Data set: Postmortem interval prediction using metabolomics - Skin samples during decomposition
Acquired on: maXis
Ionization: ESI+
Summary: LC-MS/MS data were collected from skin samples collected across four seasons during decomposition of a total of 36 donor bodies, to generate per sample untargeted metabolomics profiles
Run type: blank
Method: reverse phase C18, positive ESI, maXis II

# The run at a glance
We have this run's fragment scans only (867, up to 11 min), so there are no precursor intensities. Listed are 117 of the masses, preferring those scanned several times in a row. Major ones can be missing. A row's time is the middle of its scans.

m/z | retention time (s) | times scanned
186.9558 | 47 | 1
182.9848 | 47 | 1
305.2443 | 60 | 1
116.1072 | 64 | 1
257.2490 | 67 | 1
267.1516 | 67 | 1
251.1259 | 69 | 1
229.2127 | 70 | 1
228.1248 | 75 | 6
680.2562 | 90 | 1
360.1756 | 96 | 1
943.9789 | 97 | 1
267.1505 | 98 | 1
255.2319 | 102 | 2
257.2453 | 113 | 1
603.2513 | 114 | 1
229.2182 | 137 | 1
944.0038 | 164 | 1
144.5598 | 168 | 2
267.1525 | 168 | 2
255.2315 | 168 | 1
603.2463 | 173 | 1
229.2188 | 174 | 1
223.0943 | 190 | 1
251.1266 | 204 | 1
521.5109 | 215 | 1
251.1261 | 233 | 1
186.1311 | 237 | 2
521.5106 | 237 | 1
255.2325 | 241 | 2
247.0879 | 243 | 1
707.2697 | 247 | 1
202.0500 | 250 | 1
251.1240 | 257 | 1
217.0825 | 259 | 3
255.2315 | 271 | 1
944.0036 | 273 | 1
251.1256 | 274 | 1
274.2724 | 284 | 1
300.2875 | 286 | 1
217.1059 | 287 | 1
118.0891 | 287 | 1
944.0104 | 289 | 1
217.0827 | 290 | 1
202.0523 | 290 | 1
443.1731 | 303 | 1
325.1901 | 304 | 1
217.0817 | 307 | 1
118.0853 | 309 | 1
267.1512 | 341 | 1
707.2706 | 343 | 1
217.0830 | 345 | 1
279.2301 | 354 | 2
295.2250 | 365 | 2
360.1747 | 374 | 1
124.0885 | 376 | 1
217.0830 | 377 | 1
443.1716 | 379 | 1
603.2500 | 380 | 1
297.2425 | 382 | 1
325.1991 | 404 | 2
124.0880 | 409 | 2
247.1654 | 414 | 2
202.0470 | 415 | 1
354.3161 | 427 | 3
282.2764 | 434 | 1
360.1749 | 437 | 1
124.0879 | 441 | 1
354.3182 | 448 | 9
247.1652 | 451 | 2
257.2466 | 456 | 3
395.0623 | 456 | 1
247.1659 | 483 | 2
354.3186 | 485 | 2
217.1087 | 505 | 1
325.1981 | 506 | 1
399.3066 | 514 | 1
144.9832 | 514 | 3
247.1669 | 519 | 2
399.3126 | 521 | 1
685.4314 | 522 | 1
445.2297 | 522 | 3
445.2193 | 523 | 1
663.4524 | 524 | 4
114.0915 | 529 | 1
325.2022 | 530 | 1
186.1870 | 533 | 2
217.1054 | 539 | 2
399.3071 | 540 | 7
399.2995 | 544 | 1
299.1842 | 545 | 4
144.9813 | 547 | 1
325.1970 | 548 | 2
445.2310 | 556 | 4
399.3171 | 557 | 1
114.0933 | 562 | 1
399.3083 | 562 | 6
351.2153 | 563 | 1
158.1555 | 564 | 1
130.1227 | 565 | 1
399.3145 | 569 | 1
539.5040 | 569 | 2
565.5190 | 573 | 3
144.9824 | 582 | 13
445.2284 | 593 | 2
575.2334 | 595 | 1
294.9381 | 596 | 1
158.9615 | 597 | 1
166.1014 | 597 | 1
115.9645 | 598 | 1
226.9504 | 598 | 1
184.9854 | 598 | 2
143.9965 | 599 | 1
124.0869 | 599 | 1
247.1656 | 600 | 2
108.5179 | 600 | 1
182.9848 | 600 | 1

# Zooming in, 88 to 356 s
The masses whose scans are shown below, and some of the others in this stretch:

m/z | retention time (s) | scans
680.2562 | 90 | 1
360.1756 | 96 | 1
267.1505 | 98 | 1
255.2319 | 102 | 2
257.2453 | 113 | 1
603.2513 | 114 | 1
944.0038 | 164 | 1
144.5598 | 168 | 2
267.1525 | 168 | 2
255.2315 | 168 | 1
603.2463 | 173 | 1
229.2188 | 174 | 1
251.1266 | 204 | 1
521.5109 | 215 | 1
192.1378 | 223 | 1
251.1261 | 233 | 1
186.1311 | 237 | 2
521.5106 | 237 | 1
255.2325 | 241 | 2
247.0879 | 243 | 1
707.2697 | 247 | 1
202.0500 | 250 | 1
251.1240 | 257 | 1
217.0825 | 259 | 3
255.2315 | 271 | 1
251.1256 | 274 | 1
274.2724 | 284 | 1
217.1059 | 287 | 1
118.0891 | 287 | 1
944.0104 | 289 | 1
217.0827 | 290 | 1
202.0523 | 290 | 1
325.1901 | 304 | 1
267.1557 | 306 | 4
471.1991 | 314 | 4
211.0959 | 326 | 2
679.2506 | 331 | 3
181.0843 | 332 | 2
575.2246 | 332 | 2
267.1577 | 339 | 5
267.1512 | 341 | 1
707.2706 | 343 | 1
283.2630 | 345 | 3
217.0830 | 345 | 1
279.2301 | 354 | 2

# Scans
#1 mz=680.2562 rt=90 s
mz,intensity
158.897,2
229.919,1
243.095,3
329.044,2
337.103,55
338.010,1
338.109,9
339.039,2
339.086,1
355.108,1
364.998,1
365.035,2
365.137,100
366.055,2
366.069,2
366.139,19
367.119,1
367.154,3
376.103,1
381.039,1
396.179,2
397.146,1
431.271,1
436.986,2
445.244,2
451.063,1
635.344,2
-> Candidate ion formulas, none certain: C32H42NO15+ 0.13. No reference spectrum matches.

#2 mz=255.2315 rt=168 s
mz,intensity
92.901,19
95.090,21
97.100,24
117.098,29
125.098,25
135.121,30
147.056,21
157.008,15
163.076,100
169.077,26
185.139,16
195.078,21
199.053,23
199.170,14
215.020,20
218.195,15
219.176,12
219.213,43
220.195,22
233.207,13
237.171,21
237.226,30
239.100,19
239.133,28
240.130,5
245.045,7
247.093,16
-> Ion formula probably C16H31O2+. Much of the strong signal is not assigned to this ion.

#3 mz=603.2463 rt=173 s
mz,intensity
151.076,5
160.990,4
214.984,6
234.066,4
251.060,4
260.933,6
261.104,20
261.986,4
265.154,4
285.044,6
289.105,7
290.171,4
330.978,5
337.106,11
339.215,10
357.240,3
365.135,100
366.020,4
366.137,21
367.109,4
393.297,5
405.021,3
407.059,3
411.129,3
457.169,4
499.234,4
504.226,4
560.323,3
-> Ion formula probably C37H35N2O6+. Estimated probability 0.54.
Peak formulas, by exact mass: m/z 151.076 C9H11O2+; m/z 261.104 C17H13N2O+; m/z 265.154 C14H21N2O3+; m/z 289.105 C16H17O5+; m/z 337.106 C20H17O5+
Possible structures for C37H34N2O6 [M+H]+ (probability): COCON(C)C(=O)C1=C(c2ccccc2)c2ccccc2C12C(C(=O)N(C)OCOC)=C(c1ccccc1)c1ccccc12: 0.15; not listed: 0.85

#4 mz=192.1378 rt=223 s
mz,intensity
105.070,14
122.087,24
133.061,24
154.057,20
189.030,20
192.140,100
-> Ion formula probably C12H18NO+.

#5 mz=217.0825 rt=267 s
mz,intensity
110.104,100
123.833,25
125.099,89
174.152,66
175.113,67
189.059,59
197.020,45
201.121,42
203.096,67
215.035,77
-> Ion formula probably C11H14NaO3+. This ion alone may not settle the call. Much of the strong signal is not assigned to this ion.

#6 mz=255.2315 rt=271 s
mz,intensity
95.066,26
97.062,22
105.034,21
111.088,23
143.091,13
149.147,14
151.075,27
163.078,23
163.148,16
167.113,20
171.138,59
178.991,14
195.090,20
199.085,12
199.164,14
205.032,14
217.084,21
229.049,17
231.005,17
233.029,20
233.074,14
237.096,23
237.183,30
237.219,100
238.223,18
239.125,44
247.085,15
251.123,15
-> A weak lead: FA 16:1, C16H30O2, [M+H]+. Much of the strong signal is not assigned to this ion.

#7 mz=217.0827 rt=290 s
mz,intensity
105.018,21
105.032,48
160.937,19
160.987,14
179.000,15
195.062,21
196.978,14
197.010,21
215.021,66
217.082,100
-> Ion formula C11H14NaO3+; adduct and structure open. This ion alone may not settle the call.

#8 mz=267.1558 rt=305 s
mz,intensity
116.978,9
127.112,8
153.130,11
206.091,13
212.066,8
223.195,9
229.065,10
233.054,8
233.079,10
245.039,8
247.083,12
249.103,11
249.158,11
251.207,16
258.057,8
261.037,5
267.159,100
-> Ion formula probably C15H23O4+. This scan alone may not settle the call.

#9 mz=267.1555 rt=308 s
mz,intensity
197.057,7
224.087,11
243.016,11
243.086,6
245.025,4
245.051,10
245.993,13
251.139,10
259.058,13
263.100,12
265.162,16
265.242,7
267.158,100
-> Ion formula probably C15H23O4+. This scan alone may not settle the call.

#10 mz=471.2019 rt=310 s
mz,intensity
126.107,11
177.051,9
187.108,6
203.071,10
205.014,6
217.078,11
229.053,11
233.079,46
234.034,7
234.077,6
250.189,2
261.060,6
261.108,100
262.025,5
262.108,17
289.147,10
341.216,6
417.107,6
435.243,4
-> Ion C24H32NaO8+, likely [M+Na]+ of C24H32O8; structure open. Estimated probability 0.78.
Peak formulas, by exact mass: m/z 177.051 C8H10NaO3+; m/z 187.108 C11H16NaO+; m/z 203.071 C12H11O3+; m/z 261.108 C13H18NaO4+

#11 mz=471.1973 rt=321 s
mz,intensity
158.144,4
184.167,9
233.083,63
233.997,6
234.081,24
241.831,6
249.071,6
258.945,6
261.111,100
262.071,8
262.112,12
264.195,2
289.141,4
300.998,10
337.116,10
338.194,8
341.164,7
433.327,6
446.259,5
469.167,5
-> Ion C24H32NaO8+, likely [M+Na]+ of C24H32O8; structure open. Estimated probability 0.78.
Peak formulas, by exact mass: m/z 233.083 C13H13O4+; m/z 341.164 C17H25O7+

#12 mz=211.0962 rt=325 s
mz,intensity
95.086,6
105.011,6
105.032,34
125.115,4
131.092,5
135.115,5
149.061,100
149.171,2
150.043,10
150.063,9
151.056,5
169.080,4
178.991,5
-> [M+H]+ of C11H14O4, probably 2-(2-Hydroxyethoxy)ethyl benzoate, O=C(OCCOCCO)c1ccccc1. This scan alone may not settle the call. Estimated probability 0.76.
Peak formulas, by exact mass: m/z 95.086 C7H11+; m/z 149.061 C9H9O2+ (loss of C2H6O2)
Possible structures for C11H14O4 [M+H]+ (probability): 2-(2-Hydroxyethoxy)ethyl benzoate, O=C(OCCOCCO)c1ccccc1: 0.76; not listed: 0.24

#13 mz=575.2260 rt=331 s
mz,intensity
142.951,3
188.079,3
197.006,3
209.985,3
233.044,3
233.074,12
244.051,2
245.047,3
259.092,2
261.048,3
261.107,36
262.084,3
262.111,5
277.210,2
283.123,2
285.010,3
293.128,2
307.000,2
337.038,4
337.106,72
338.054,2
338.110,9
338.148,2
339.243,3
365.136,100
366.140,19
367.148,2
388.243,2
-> Ion C31H36NaO9+, likely [M+Na]+ of C31H36O9; structure open. Estimated probability 0.78.

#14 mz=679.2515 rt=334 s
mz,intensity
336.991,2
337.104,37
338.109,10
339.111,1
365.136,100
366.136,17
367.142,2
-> Ion C38H40NaO10+, likely [2M+Na]+ of C19H20O5; structure open. This ion alone may not settle the call. Estimated probability 0.78.

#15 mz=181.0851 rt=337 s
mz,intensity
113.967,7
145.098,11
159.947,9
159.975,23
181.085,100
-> Ion formula probably C10H13O3+. This ion alone may not settle the call.

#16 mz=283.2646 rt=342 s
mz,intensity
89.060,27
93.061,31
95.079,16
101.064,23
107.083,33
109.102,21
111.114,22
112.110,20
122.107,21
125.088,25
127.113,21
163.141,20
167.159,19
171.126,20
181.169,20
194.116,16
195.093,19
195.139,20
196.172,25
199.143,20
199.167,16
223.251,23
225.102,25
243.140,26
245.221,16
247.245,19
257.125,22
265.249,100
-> Ion formula probably C18H35O2+. This scan alone may not settle the call. Much of the strong signal is not assigned to this ion.

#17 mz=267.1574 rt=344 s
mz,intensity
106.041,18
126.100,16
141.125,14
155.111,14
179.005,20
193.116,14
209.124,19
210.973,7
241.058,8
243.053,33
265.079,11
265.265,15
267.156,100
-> Ion formula probably C15H23O4+. This scan alone may not settle the call.

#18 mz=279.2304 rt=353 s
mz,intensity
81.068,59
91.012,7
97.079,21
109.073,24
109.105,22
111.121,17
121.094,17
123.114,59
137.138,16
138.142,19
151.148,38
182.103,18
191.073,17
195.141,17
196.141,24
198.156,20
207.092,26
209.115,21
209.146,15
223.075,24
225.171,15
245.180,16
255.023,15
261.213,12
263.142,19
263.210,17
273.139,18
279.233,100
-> Ion formula probably C18H31O2+. Much of the strong signal is not assigned to this ion.

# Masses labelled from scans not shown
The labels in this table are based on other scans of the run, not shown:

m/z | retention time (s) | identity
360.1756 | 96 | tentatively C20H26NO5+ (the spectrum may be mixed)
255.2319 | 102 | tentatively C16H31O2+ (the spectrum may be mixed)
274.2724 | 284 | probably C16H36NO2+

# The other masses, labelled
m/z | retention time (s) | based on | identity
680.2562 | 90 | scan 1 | unknown
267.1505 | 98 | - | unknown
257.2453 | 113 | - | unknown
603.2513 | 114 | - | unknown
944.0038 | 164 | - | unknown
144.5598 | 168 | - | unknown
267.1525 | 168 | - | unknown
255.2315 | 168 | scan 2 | tentatively C16H31O2+ (the spectrum may be mixed)
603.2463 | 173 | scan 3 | tentatively C37H35N2O6+
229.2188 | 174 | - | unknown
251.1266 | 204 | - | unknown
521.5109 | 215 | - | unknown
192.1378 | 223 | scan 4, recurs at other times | tentatively C12H18NO+ (perhaps background, or a peak's tail)
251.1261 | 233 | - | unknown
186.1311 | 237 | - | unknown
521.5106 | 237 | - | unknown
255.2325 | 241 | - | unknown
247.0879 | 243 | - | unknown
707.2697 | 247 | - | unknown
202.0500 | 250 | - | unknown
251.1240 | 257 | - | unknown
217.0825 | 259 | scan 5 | tentatively C11H14NaO3+ (the spectrum may be mixed)
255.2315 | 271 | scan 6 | tentatively FA 16:1, C16H30O2 [M+H]+ (the spectrum may be mixed)
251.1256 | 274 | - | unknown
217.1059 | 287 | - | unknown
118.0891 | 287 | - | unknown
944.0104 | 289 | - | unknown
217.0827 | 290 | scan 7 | probably C11H14NaO3+
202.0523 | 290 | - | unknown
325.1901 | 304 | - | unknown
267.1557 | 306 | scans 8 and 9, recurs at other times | tentatively C15H23O4+ (perhaps background, or a peak's tail)
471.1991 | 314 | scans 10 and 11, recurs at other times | probably C24H32O8 [M+Na]+ (perhaps background, or a peak's tail)
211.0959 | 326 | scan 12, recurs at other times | likely 2-(2-Hydroxyethoxy)ethyl benzoate, C11H14O4 [M+H]+, usually a lab contaminant (perhaps background, or a peak's tail)
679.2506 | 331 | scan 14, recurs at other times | probably C19H20O5 [2M+Na]+ (perhaps background, or a peak's tail)
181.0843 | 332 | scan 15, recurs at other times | tentatively C10H13O3+ (perhaps background, or a peak's tail)
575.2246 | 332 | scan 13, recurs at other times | probably C31H36O9 [M+Na]+ (perhaps background, or a peak's tail)
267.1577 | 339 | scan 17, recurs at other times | tentatively C15H23O4+ (perhaps background, or a peak's tail)
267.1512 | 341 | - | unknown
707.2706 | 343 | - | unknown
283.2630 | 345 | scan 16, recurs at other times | tentatively C18H35O2+ (the spectrum may be mixed) (perhaps background, or a peak's tail)
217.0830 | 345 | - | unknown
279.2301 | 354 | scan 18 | tentatively C18H31O2+ (the spectrum may be mixed)